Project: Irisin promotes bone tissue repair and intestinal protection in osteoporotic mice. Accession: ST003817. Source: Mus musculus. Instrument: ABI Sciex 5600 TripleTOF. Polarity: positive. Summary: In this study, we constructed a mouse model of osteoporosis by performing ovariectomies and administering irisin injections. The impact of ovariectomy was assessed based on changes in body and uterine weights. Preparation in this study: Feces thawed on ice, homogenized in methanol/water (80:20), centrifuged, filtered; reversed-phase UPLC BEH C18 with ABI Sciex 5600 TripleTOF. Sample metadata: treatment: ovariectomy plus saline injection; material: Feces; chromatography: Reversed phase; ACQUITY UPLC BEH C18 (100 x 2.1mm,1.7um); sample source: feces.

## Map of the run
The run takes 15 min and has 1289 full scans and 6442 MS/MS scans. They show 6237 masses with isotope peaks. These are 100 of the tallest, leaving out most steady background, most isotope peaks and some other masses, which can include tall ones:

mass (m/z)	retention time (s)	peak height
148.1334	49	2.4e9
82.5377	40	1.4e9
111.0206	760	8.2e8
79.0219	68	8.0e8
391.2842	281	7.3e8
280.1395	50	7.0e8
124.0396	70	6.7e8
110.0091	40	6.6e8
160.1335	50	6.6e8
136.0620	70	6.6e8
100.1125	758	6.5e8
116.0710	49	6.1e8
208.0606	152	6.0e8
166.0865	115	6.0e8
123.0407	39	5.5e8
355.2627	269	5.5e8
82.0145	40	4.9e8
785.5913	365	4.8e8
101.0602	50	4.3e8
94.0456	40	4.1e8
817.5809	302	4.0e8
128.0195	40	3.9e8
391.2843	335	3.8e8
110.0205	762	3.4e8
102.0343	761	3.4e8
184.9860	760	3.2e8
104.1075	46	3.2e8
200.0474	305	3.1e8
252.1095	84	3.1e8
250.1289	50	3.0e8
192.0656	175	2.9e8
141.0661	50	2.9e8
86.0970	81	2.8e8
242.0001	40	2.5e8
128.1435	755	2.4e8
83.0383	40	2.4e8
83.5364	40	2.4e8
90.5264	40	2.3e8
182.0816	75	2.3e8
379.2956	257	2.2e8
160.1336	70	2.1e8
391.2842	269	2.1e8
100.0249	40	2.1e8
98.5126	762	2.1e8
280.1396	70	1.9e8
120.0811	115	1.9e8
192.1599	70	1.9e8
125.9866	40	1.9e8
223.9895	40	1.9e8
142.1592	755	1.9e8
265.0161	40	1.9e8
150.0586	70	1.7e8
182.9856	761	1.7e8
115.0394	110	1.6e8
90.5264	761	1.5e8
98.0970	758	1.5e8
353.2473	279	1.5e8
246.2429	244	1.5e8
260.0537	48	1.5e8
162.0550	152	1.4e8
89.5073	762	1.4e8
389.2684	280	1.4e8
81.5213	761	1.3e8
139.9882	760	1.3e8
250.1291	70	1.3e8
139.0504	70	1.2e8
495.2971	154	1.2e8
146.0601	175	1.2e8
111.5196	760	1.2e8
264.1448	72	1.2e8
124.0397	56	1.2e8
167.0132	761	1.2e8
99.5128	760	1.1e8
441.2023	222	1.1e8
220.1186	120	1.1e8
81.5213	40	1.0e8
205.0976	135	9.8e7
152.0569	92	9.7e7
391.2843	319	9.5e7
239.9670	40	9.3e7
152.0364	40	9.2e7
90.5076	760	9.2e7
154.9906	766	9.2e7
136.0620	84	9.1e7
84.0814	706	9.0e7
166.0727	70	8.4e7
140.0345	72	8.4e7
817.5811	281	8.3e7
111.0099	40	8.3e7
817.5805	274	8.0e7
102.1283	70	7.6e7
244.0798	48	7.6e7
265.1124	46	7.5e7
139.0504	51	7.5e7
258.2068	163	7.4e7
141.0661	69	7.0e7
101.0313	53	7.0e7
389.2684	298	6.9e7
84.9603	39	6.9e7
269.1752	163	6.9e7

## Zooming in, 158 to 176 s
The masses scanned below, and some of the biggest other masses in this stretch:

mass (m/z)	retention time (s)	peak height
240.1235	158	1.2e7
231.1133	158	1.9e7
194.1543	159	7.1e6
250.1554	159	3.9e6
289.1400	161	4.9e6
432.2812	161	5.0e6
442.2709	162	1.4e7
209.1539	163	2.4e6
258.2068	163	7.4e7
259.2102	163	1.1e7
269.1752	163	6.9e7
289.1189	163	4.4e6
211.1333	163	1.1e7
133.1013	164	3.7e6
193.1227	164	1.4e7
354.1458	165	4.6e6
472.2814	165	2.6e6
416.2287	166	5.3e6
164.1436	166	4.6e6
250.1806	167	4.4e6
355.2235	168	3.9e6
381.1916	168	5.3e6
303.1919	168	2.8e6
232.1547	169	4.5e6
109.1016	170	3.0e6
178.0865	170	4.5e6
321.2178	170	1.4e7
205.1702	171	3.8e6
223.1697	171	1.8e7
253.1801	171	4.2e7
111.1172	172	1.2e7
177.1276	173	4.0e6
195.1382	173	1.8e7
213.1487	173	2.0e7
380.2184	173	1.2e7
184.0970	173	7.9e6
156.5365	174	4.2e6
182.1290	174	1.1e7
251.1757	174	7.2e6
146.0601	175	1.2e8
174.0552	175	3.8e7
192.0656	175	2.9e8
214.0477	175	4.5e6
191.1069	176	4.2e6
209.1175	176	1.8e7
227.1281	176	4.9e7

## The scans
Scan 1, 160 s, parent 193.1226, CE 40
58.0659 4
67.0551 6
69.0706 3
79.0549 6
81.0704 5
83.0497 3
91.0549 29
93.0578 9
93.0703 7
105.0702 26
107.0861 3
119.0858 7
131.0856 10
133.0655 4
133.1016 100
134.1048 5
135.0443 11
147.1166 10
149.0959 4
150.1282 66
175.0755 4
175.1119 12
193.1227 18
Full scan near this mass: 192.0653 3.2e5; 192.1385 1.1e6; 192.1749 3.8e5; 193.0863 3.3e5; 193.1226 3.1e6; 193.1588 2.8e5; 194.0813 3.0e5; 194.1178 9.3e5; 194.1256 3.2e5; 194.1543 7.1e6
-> [M+H-H2O]+ of C12H18O3; a weak lead is Jasmonic acid, CCC=CCC1C(=O)CCC1CC(=O)O or something close to it.
Assigned peaks: 193.1227 = C12H17O2+ precursor; 175.1119 = C12H15O+ (loss of H2O); 149.0959 = C10H13O+ (loss of C2H4O); 147.1166 = C11H15+ (loss of CH2O2); 135.0443 = C8H7O2+ (loss of C4H10); 133.1016 = C10H13+ (loss of C2H4O2); 133.0655 = C9H9O+ (loss of C3H8O); 131.0856 = C10H11+ (loss of C2H6O2); 119.0858 = C9H11+ (loss of C3H6O2); 105.0702 = C8H9+ (loss of C4H8O2); 93.0703 = C7H9+ (loss of C5H8O2); 91.0549 = C7H7+ (loss of C5H10O2); 81.0704 = C6H9+ (loss of C6H8O2); 79.0549 = C6H7+ (loss of C6H10O2); 67.0551 = C5H7+ (loss of C7H10O2)
Ranked candidates: Jasmonic acid, CCC=CCC1C(=O)CCC1CC(=O)O as [M+H-H2O]+, p=35%; 3a,4,5,5a,6,7,8,9b-octahydro-3H-benzo[g][1]benzofuran-2-one, O=C1CC2CCC3CCCC=C3C2O1 as [M+H]+, p=8%; other, p=57%

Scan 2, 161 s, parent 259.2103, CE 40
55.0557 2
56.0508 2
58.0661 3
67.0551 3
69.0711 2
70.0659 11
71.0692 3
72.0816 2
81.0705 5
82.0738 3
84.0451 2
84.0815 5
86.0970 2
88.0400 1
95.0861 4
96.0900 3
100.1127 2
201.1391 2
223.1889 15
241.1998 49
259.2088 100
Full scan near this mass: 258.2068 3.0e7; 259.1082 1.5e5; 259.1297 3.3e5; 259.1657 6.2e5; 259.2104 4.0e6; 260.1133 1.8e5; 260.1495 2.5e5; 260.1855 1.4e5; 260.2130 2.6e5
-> Ion formula C14H28NO3+; adduct and structure open. What was isolated is the M+1 isotope of that ion.

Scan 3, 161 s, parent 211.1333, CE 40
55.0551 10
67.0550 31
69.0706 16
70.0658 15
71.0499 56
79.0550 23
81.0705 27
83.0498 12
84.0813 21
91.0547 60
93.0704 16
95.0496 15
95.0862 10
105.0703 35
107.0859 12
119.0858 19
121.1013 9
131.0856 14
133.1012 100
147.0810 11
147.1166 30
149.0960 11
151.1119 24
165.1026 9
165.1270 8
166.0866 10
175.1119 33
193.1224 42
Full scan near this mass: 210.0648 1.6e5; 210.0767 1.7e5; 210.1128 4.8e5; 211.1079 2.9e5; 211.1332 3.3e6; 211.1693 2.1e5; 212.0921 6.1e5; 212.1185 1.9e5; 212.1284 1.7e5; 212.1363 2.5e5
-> Comes out with scan 1, and the two masses fit one molecule, C12H18O3, as [M+H-H2O]+ there and [M+H]+ here. From this scan alone: Losses from the precursor: H2O to 193.1224, 2 H2O to 175.1119, C2H4O2 to 151.1119, CH2O2 + H2O to 147.1166. By mass alone: 147.1166 C11H15+, 133.1012 C10H13+, 121.1013 C9H13+, 119.0858 C9H11+, 107.0859 C8H11+, 105.0703 C8H9+, 95.0862 C7H11+, 95.0496 C6H7O+, 93.0704 C7H9+, 91.0547 C7H7+, 83.0498 C5H7O+, 81.0705 C6H9+, 79.0550 C6H7+, 71.0499 C4H7O+, 69.0706 C5H9+, 67.0550 C5H7+, 55.0551 C4H7+. Often a marker: 91.0547 (benzyl or tropylium); isomers are possible. No formula scored well. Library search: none.

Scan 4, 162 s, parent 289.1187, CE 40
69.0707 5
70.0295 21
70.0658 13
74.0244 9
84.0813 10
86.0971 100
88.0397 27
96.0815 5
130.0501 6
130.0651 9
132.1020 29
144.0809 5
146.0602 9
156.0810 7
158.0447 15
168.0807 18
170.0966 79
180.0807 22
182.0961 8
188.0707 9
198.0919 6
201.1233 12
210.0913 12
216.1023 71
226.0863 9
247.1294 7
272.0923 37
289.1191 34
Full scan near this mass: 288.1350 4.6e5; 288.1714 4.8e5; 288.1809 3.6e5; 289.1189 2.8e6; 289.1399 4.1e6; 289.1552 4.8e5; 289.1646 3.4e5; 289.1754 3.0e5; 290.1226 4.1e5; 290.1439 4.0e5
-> Ion C15H17N2O4+, likely [M+H]+ of C15H16N2O4; structure open. The spectrum may be mixed.
Assigned peaks: 289.1191 = C15H17N2O4+ precursor; 272.0923 = C15H14NO4+ (loss of NH3); 226.0863 = C14H12NO2+ (loss of CH5NO2); 216.1023 = C13H14NO2+ (loss of C2H3NO2); 210.0913 = C14H12NO+ (loss of CH5NO3); 198.0919 = C13H12NO+ (loss of C2H5NO3); 188.0707 = C11H10NO2+ (loss of C4H7NO2); 180.0807 = C13H10N+ (loss of C2H7NO4); 170.0966 = C12H12N+ (loss of C3H5NO4); 168.0807 = C12H10N+ (loss of C3H7NO4); 158.0447 = C6H8NO4+ (loss of C9H9N); 156.0810 = C11H10N+ (loss of C4H7NO4); 146.0602 = C9H8NO+ (loss of C6H9NO3); 144.0809 = C10H10N+ (loss of C5H7NO4); 130.0651 = C9H8N+ (loss of C6H9NO4); 130.0501 = C5H8NO3+ (loss of C10H9NO); 96.0815 = C6H10N+ (loss of C9H7NO4); 88.0397 = C3H6NO2+; 86.0971 = C5H12N+; 84.0813 = C5H10N+; 74.0244 = C2H4NO2+; 70.0658 = C4H8N+; 70.0295 = C3H4NO+; 69.0707 = C5H9+
Ranked candidates for C15H16N2O4 [M+H]+: O=C(O)CCC1NC(C(=O)O)Cc2c1[nH]c1ccccc21, p=26%; other, p=74%

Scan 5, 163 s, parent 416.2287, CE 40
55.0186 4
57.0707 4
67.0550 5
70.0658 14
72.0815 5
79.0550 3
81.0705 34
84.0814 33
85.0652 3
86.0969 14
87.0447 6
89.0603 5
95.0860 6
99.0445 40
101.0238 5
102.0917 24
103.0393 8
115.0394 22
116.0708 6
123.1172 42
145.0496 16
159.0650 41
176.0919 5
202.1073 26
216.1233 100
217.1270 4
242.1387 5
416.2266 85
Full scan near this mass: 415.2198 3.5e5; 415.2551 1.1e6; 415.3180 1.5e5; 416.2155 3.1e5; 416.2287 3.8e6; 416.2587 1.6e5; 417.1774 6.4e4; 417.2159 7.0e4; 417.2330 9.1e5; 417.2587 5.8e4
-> Formula candidates: C20H34NO8+, score 0.87. If C20H34NO8+: assigned ions: 242.1387 C12H20NO4+, 216.1233 C10H18NO4+, 202.1073 C9H16NO4+, 176.0919 C7H14NO4+, 159.0650 C7H11O4+, 145.0496 C6H9O4+, 123.1172 C9H15+, 115.0394 C5H7O3+, 103.0393 C4H7O3+, 101.0238 C4H5O3+, 99.0445 C5H7O2+, 95.0860 C7H11+, 89.0603 C4H9O2+, 87.0447 C4H7O2+, 81.0705 C6H9+, 67.0550 C5H7+, 55.0186 C3H3O+. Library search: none.

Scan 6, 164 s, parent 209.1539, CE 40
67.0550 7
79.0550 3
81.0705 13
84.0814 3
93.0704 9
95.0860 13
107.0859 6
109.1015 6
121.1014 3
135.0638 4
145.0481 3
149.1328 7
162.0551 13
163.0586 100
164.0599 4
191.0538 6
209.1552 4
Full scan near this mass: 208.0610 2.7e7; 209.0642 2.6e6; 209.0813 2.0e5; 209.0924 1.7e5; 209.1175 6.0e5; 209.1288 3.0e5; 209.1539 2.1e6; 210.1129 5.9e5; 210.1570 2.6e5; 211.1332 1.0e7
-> Ion formula C13H21O2+; adduct and structure open. Some main peaks are unassigned, so the spectrum may be mixed. The spectrum may be mixed.

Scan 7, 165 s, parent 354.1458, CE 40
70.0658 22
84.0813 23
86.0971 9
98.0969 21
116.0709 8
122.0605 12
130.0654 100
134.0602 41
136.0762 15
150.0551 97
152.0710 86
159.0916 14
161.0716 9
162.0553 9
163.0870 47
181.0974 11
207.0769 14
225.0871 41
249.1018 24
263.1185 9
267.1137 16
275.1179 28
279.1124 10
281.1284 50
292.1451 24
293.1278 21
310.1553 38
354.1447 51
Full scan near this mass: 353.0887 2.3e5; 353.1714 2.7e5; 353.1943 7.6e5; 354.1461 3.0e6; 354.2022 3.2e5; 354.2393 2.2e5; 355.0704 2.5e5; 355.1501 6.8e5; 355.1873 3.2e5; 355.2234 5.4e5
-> Ion C19H20N3O4+, likely [M+H]+ of C19H19N3O4; structure open.
Assigned peaks: 354.1447 = C19H20N3O4+ precursor; 310.1553 = C18H20N3O2+ (loss of CO2); 292.1451 = C18H18N3O+ (loss of CH2O3); 281.1284 = C17H17N2O2+ (loss of C2H3NO2); 275.1179 = C18H15N2O+ (loss of CH5NO3); 267.1137 = C16H15N2O2+ (loss of C3H5NO2); 263.1185 = C17H15N2O+ (loss of C2H5NO3); 249.1018 = C13H15NO4+•; 225.0871 = C10H13N2O4+ (loss of C9H7N); 207.0769 = C10H11N2O3+ (loss of C9H9NO); 181.0974 = C9H13N2O2+ (loss of C10H7NO2); 163.0870 = C9H11N2O+ (loss of C10H9NO3); 162.0553 = C9H8NO2+ (loss of C10H12N2O2); 161.0716 = C9H9N2O+ (loss of C10H11NO3); 159.0916 = C10H11N2+ (loss of C9H9NO4); 152.0710 = C8H10NO2+; 150.0551 = C8H8NO2+; 136.0762 = C8H10NO+; 134.0602 = C8H8NO+; 130.0654 = C9H8N+; 122.0605 = C7H8NO+; 116.0709 = C5H10NO2+; 98.0969 = C6H12N+; 86.0971 = C5H12N+; 84.0813 = C5H10N+; 70.0658 = C4H8N+
Ranked candidates for C19H19N3O4 [M+H]+: Cc1ncc(CO)c(C2NC(C(=O)O)Cc3c2[nH]c2ccccc32)c1O, p=46%; Cc1ncc(CO)c(C=NC(Cc2c[nH]c3ccccc23)C(=O)O)c1O, p=9%; O=C(O)C1=CC(=CC=NC(Cc2c[nH]c3ccccc23)C(=O)O)CCN1, p=3%; other, p=42%

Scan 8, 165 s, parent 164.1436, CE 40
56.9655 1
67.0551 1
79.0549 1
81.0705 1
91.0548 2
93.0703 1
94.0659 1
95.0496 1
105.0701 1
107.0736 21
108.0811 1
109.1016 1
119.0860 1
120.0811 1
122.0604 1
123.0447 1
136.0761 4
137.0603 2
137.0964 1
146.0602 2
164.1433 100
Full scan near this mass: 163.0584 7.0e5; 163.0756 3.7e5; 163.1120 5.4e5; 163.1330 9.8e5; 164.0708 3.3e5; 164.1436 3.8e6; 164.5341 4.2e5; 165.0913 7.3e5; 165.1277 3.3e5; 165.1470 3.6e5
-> Ion C11H18N+, likely [M+H]+ of C11H17N; structure open.
Assigned peaks: 164.1433 = C11H18N+ precursor; 119.0860 = C9H11+ (loss of C2H7N); 109.1016 = C8H13+ (loss of C3H5N); 107.0736 = C7H9N+•; 105.0701 = C8H9+ (loss of C3H9N); 91.0548 = C7H7+ (loss of C4H11N); 81.0705 = C6H9+ (loss of C5H9N); 79.0549 = C6H7+ (loss of C5H11N); 67.0551 = C5H7+ (loss of C6H11N)

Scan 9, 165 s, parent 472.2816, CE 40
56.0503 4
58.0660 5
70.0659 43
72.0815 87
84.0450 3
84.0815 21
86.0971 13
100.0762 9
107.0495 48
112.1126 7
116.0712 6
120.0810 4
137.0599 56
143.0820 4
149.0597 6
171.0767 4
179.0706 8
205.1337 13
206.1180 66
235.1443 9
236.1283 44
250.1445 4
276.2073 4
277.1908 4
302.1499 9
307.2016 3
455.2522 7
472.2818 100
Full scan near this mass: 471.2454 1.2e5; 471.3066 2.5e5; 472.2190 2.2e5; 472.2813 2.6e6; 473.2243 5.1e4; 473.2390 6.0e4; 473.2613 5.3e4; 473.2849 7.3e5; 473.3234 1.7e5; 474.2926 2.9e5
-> Ion C26H38N3O5+, likely [M+H]+ of C26H37N3O5; structure open. Class: Phenols.
Assigned peaks: 472.2818 = C26H38N3O5+ precursor; 302.1499 = C16H20N3O3+ (loss of C10H18O2); 277.1908 = C16H25N2O2+ (loss of C10H13NO3); 276.2073 = C16H26N3O+ (loss of C10H12O4); 250.1445 = C14H20NO3+; 236.1283 = C13H18NO3+; 235.1443 = C13H19N2O2+; 206.1180 = C12H16NO2+; 205.1337 = C12H17N2O+; 179.0706 = C10H11O3+; 171.0767 = C7H11N2O3+; 149.0597 = C9H9O2+; 143.0820 = C6H11N2O2+; 137.0599 = C8H9O2+; 120.0810 = C8H10N+; 116.0712 = C5H10NO2+; 112.1126 = C7H14N+; 107.0495 = C7H7O+; 100.0762 = C5H10NO+; 86.0971 = C5H12N+; 84.0815 = C5H10N+; 72.0815 = C4H10N+; 70.0659 = C4H8N+; 58.0660 = C3H8N+; 56.0503 = C3H6N+
Ranked candidates for C26H37N3O5 [M+H]+: COc1cc(CCC(=O)NCCCN(CCCCN)C(=O)CCc2ccc(O)cc2)ccc1O (in silico), p=12%; COc1cc(CCC(=O)N(CCCCN)CCCNC(=O)CCc2ccc(O)cc2)ccc1O (in silico), p=5%; other, p=83%

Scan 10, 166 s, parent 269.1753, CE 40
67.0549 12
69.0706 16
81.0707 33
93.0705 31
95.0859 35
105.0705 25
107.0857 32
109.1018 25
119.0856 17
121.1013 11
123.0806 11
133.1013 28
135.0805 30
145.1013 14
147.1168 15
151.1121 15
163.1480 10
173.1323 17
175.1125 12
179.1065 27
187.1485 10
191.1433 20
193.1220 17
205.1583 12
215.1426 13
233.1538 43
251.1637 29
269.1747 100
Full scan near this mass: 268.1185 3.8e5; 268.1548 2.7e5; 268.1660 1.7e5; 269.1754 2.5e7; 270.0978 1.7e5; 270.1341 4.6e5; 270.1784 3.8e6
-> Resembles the [M+H-H2O]+ spectrum of FA 18:2;O3 (m/z 311.2217); the precursor differs by -C3H6. That gives C15H25O4+. The formula is firmer than the structure.
Assigned peaks: 269.1747 = C15H25O4+ precursor; 233.1538 = C15H21O2+ (loss of 2 H2O); 187.1485 = C14H19+; 173.1323 = C13H17+; 151.1121 = C10H15O+ (loss of C5H10O3); 147.1168 = C11H15+ (loss of C4H10O4); 145.1013 = C11H13+; 135.0805 = C9H11O+ (loss of C6H14O3); 133.1013 = C10H13+ (loss of C5H12O4); 123.0806 = C8H11O+ (loss of C7H14O3); 121.1013 = C9H13+ (loss of C6H12O4); 119.0856 = C9H11+ (loss of C6H14O4); 109.1018 = C8H13+ (loss of C7H12O4); 107.0857 = C8H11+ (loss of C7H14O4); 105.0705 = C8H9+ (loss of C7H16O4); 95.0859 = C7H11+ (loss of C8H14O4); 93.0705 = C7H9+ (loss of C8H16O4); 81.0707 = C6H9+ (loss of C9H16O4); 69.0706 = C5H9+; 67.0549 = C5H7+

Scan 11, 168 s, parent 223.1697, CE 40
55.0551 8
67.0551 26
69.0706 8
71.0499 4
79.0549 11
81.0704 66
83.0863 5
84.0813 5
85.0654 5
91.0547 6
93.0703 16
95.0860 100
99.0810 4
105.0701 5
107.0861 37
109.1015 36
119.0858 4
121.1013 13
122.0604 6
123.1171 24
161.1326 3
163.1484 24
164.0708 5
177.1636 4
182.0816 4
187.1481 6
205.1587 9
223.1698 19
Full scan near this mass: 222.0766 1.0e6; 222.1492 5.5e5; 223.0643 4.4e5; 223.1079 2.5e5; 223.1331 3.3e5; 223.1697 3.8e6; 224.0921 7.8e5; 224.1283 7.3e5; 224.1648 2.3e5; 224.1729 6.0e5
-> Ion formula C14H23O2+; adduct and structure open.
Assigned peaks: 223.1698 = C14H23O2+ precursor; 205.1587 = C14H21O+ (loss of H2O); 187.1481 = C14H19+ (loss of 2 H2O); 177.1636 = C13H21+ (loss of CH2O2); 163.1484 = C12H19+ (loss of C2H4O2); 123.1171 = C9H15+ (loss of C5H8O2); 121.1013 = C9H13+ (loss of C5H10O2); 109.1015 = C8H13+ (loss of C6H10O2); 107.0861 = C8H11+ (loss of C6H12O2); 105.0701 = C8H9+ (loss of C6H14O2); 95.0860 = C7H11+ (loss of C7H12O2); 93.0703 = C7H9+ (loss of C7H14O2); 91.0547 = C7H7+ (loss of C7H16O2); 85.0654 = C5H9O+ (loss of C9H14O); 83.0863 = C6H11+ (loss of C8H12O2); 81.0704 = C6H9+ (loss of C8H14O2); 79.0549 = C6H7+ (loss of C8H16O2); 69.0706 = C5H9+ (loss of C9H14O2); 67.0551 = C5H7+ (loss of C9H16O2); 55.0551 = C4H7+ (loss of C10H16O2)

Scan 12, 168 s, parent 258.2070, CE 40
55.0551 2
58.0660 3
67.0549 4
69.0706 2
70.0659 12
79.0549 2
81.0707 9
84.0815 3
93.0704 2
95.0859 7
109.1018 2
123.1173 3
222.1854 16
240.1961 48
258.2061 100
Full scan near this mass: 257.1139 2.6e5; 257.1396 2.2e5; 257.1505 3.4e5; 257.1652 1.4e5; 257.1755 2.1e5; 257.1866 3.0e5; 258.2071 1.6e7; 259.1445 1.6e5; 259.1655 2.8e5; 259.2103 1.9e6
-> Ion C14H28NO3+, likely [M+H]+ of C14H27NO3; structure open.
Assigned peaks: 258.2061 = C14H28NO3+ precursor; 240.1961 = C14H26NO2+ (loss of H2O); 222.1854 = C14H24NO+ (loss of 2 H2O); 123.1173 = C9H15+ (loss of C5H13NO3); 95.0859 = C7H11+ (loss of C7H17NO3); 93.0704 = C7H9+; 84.0815 = C5H10N+ (loss of C9H18O3); 81.0707 = C6H9+ (loss of C8H19NO3); 70.0659 = C4H8N+ (loss of C10H20O3); 69.0706 = C5H9+ (loss of C9H19NO3); 67.0549 = C5H7+ (loss of C9H21NO3); 58.0660 = C3H8N+; 55.0551 = C4H7+
Ranked candidates for C14H27NO3 [M+H]+: CC1NC(CCCCCCCC(=O)O)CCC1O, p=46%; other, p=54%

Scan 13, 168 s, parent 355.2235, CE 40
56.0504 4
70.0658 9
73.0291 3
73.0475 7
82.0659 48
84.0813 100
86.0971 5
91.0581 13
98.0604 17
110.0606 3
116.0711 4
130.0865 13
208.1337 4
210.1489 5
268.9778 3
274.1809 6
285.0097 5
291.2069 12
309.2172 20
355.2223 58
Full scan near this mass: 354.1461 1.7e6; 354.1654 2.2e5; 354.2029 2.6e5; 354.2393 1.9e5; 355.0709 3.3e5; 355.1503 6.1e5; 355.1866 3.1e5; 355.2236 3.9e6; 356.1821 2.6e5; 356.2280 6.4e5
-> Ion C18H31N2O5+; neutral C18H30N2O5, RDBE 5; structure open.
Assigned peaks: 355.2223 = C18H31N2O5+ precursor; 309.2172 = C17H29N2O3+ (loss of CH2O2); 291.2069 = C17H27N2O2+ (loss of CH2O2 + H2O); 274.1809 = C17H24NO2+; 210.1489 = C12H20NO2+ (loss of C6H11NO3); 208.1337 = C12H18NO2+ (loss of C6H13NO3); 130.0865 = C6H12NO2+; 98.0604 = C5H8NO+; 86.0971 = C5H12N+; 84.0813 = C5H10N+; 82.0659 = C5H8N+; 70.0658 = C4H8N+

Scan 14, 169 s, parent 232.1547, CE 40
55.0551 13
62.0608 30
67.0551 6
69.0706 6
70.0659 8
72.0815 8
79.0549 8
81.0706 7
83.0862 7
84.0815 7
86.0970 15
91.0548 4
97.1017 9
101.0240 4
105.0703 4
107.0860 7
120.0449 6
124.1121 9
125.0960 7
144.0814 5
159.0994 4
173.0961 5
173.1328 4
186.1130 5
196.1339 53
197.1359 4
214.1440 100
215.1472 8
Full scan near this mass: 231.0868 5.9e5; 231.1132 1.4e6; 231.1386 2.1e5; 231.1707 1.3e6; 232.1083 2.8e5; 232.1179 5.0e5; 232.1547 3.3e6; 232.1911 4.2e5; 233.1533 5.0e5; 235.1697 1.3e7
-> Ion formula C11H22NO4+; adduct and structure open.
Assigned peaks: 214.1440 = C11H20NO3+ (loss of H2O); 196.1339 = C11H18NO2+ (loss of 2 H2O); 186.1130 = C9H16NO3+ (loss of C2H6O); 144.0814 = C10H10N+; 125.0960 = C8H13O+ (loss of C3H9NO3); 124.1121 = C8H14N+ (loss of C3H8O4); 120.0449 = C7H6NO+; 107.0860 = C8H11+; 97.1017 = C7H13+ (loss of C4H9NO4); 86.0970 = C5H12N+ (loss of C6H10O4); 84.0815 = C5H10N+ (loss of C6H12O4); 83.0862 = C6H11+ (loss of C5H11NO4); 81.0706 = C6H9+ (loss of C5H13NO4); 79.0549 = C6H7+; 72.0815 = C4H10N+ (loss of C7H12O4); 70.0659 = C4H8N+ (loss of C7H14O4); 69.0706 = C5H9+ (loss of C6H13NO4); 67.0551 = C5H7+ (loss of C6H15NO4); 62.0608 = C2H8NO+ (loss of C9H14O3); 55.0551 = C4H7+ (loss of C7H15NO4)

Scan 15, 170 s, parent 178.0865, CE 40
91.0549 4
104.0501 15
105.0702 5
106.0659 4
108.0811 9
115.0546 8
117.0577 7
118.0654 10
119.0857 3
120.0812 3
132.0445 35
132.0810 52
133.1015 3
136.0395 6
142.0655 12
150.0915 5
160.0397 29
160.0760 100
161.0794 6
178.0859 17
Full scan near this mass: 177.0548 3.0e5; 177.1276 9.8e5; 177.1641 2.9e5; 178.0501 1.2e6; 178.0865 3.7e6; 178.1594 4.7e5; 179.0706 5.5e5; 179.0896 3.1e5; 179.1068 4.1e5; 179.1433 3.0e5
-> Ion formula C10H12NO2+; adduct and structure open.
Assigned peaks: 178.0859 = C10H12NO2+ precursor; 160.0760 = C10H10NO+ (loss of H2O); 150.0915 = C9H12NO+ (loss of CO); 142.0655 = C10H8N+ (loss of 2 H2O); 136.0395 = C7H6NO2+ (loss of C3H6); 132.0810 = C9H10N+ (loss of CH2O2); 132.0445 = C8H6NO+ (loss of C2H6O); 118.0654 = C8H8N+ (loss of C2H4O2); 115.0546 = C9H7+ (loss of CH5NO2); 108.0811 = C7H10N+ (loss of C3H2O2); 105.0702 = C8H9+ (loss of C2H3NO2); 104.0501 = C7H6N+ (loss of C3H6O2); 91.0549 = C7H7+ (loss of C3H5NO2)
Ranked candidates for C10H11NO2 [M+H]+: 5-Hydroxytryptophol, OCCc1c[nH]c2ccc(O)cc12, p=11%; 2-(1H-indol-3-yl)ethane-1,1-diol, OC(O)Cc1c[nH]c2ccccc12, p=4%; other, p=85%

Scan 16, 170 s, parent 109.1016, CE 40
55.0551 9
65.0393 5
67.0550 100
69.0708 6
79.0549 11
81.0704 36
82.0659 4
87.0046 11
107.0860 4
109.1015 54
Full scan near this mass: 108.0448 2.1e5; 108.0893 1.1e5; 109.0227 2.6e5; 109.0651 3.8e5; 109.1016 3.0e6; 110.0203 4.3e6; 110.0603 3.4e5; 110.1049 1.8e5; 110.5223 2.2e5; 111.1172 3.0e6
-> Ion formula C8H13+; adduct and structure open.
Assigned peaks: 109.1015 = C8H13+ precursor; 81.0704 = C6H9+ (loss of C2H4); 79.0549 = C6H7+ (loss of C2H6); 69.0708 = C5H9+ (loss of C3H4); 67.0550 = C5H7+ (loss of C3H6); 65.0393 = C5H5+ (loss of C3H8); 55.0551 = C4H7+ (loss of C4H6)

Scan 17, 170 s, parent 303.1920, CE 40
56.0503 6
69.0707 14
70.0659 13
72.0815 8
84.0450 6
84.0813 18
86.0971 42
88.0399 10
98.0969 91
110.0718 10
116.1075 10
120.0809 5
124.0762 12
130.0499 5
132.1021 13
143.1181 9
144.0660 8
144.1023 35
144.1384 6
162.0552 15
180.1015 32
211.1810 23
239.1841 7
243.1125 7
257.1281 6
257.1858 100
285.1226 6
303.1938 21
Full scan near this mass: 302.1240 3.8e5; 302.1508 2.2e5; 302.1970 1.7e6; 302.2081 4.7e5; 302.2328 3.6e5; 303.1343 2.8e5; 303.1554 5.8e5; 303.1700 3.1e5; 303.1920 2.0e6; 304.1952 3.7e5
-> Ion C14H27N2O5+, likely [M+H]+ of C14H26N2O5; structure open. Class: Carboxylic acids and derivatives.
Assigned peaks: 303.1938 = C14H27N2O5+ precursor; 257.1858 = C13H25N2O3+ (loss of CH2O2); 211.1810 = C12H23N2O+ (loss of C2H4O4); 162.0552 = C9H8NO2+; 144.1384 = C8H18NO+ (loss of C6H9NO4); 144.1023 = C7H14NO2+ (loss of C7H13NO3); 144.0660 = C6H10NO3+ (loss of C8H17NO2); 143.1181 = C7H15N2O+ (loss of C7H12O4); 132.1021 = C6H14NO2+ (loss of C8H13NO3); 130.0499 = C5H8NO3+ (loss of C9H19NO2); 124.0762 = C7H10NO+ (loss of C7H17NO4); 120.0809 = C8H10N+; 116.1075 = C6H14NO+ (loss of C8H13NO4); 98.0969 = C6H12N+; 88.0399 = C3H6NO2+; 86.0971 = C5H12N+; 84.0813 = C5H10N+; 84.0450 = C4H6NO+; 72.0815 = C4H10N+; 70.0659 = C4H8N+; 69.0707 = C5H9+; 56.0503 = C3H6N+

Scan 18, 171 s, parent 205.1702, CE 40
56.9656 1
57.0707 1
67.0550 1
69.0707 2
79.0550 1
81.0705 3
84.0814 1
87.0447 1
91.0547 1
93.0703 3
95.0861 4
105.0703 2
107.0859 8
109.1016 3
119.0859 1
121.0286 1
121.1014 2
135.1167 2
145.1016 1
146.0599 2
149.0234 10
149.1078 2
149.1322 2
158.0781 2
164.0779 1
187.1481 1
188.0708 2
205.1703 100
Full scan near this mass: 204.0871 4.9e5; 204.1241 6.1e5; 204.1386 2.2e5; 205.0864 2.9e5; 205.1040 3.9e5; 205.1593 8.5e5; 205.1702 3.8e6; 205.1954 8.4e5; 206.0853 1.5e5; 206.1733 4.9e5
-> Tentative composition C13H21N2+. Another ion of the same compound would help confirm this.
Assigned peaks: 205.1703 = C13H21N2+ precursor; 149.1322 = C11H17+ (loss of C2H4N2); 149.1078 = C9H13N2+ (loss of C4H8); 145.1016 = C11H13+ (loss of C2H8N2); 135.1167 = C10H15+ (loss of C3H6N2); 121.1014 = C9H13+ (loss of C4H8N2); 119.0859 = C9H11+ (loss of C4H10N2); 109.1016 = C8H13+ (loss of C5H8N2); 107.0859 = C8H11+ (loss of C5H10N2); 105.0703 = C8H9+ (loss of C5H12N2); 95.0861 = C7H11+ (loss of C6H10N2); 93.0703 = C7H9+ (loss of C6H12N2); 91.0547 = C7H7+ (loss of C6H14N2); 84.0814 = C5H10N+ (loss of C8H11N); 81.0705 = C6H9+ (loss of C7H12N2); 79.0550 = C6H7+ (loss of C7H14N2); 69.0707 = C5H9+ (loss of C8H12N2); 67.0550 = C5H7+ (loss of C8H14N2); 57.0707 = C4H9+ (loss of C9H12N2)

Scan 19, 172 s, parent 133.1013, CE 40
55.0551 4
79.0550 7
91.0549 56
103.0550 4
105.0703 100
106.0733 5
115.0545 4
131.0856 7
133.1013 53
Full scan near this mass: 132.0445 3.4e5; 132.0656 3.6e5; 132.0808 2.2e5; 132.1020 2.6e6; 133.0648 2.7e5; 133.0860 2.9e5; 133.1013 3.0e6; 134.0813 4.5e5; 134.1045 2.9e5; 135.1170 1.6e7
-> Ion formula C10H13+; adduct and structure open.
Assigned peaks: 133.1013 = C10H13+ precursor; 105.0703 = C8H9+ (loss of C2H4); 91.0549 = C7H7+ (loss of C3H6); 79.0550 = C6H7+ (loss of C4H6); 55.0551 = C4H7+ (loss of C6H6)

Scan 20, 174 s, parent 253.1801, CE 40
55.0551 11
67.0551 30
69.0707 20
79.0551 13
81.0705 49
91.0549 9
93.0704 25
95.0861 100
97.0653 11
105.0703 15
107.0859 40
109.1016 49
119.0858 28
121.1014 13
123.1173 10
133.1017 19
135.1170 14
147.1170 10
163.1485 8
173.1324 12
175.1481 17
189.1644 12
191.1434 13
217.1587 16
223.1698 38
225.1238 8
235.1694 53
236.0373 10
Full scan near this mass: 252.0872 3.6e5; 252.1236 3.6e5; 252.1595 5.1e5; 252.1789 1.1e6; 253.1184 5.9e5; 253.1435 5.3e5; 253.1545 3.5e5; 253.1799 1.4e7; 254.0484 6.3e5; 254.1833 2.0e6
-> Ion C15H25O3+, likely [M+H]+ of C15H24O3; structure open.
Assigned peaks: 235.1694 = C15H23O2+ (loss of H2O); 223.1698 = C14H23O2+ (loss of CH2O); 217.1587 = C15H21O+ (loss of 2 H2O); 191.1434 = C13H19O+ (loss of C2H6O2); 189.1644 = C14H21+ (loss of CH2O2 + H2O); 175.1481 = C13H19+ (loss of C2H6O3); 173.1324 = C13H17+; 163.1485 = C12H19+ (loss of C3H6O3); 147.1170 = C11H15+ (loss of C4H10O3); 135.1170 = C10H15+ (loss of C5H10O3); 133.1017 = C10H13+ (loss of C5H12O3); 123.1173 = C9H15+ (loss of C6H10O3); 121.1014 = C9H13+ (loss of C6H12O3); 119.0858 = C9H11+ (loss of C6H14O3); 109.1016 = C8H13+ (loss of C7H12O3); 107.0859 = C8H11+ (loss of C7H14O3); 105.0703 = C8H9+ (loss of C7H16O3); 97.0653 = C6H9O+ (loss of C9H16O2); 95.0861 = C7H11+ (loss of C8H14O3); 93.0704 = C7H9+ (loss of C8H16O3); 91.0549 = C7H7+ (loss of C8H18O3); 81.0705 = C6H9+ (loss of C9H16O3); 79.0551 = C6H7+ (loss of C9H18O3); 69.0707 = C5H9+ (loss of C10H16O3); 67.0551 = C5H7+ (loss of C10H18O3); 55.0551 = C4H7+ (loss of C11H18O3)

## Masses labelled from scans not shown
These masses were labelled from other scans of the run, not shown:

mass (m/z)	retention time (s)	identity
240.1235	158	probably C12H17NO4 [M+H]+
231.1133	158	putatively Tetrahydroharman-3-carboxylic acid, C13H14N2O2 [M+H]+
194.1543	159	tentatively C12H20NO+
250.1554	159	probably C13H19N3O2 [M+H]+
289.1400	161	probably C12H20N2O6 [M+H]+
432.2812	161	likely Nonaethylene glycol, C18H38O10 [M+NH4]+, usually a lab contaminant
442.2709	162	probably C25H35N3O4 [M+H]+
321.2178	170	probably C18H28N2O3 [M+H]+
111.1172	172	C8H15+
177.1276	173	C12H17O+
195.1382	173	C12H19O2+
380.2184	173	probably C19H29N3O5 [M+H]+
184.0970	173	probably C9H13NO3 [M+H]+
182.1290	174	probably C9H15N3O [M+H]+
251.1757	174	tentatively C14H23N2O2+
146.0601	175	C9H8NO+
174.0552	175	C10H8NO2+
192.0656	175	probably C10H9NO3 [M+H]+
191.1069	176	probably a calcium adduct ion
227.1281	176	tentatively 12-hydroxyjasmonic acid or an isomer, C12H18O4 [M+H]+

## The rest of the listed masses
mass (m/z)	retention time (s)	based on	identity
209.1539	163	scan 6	probably C13H21O2+ (the spectrum may be mixed)
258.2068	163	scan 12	probably C14H27NO3 [M+H]+
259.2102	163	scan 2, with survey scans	probably an isotope peak of 258.2068
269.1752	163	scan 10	C15H25O4+
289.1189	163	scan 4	probably C15H16N2O4 [M+H]+ (the spectrum may be mixed)
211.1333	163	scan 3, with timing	probably [M+H]+ of the molecule that gives 193.1227 (tentatively Jasmonic acid or an isomer)
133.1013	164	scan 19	C10H13+
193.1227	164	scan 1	tentatively Jasmonic acid or an isomer, C12H18O3 [M+H-H2O]+
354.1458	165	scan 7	probably C19H19N3O4 [M+H]+
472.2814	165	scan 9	probably C26H37N3O5 [M+H]+
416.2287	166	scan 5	unassigned
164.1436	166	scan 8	probably C11H17N [M+H]+
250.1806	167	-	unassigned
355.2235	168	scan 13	C18H31N2O5+
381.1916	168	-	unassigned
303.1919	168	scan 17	probably C14H26N2O5 [M+H]+
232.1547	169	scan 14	C11H22NO4+
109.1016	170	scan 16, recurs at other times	C8H13+ (perhaps background, or a peak's tail)
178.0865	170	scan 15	C10H12NO2+
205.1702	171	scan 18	tentatively C13H21N2+
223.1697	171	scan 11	C14H23O2+
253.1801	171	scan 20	probably C15H24O3 [M+H]+
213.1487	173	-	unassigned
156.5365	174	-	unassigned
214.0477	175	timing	probably [M+Na]+ of the molecule that gives 192.0656 (C10H9NO3)
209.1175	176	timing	probably [M+H-H2O]+ of the molecule that gives 227.1281 (tentatively 12-hydroxyjasmonic acid or an isomer)

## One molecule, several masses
- At 164 s, 2 masses probably come from one molecule, tentatively Jasmonic acid or an isomer (C12H18O3): 193.1227 [M+H-H2O]+ and 211.1333 [M+H]+.
- At 175 s, 2 masses probably come from one molecule, C10H9NO3: 192.0656 [M+H]+ and 214.0477 [M+Na]+.
- At 176 s, 2 masses probably come from one molecule, tentatively 12-hydroxyjasmonic acid or an isomer (C12H18O4): 227.1281 [M+H]+ and 209.1175 [M+H-H2O]+.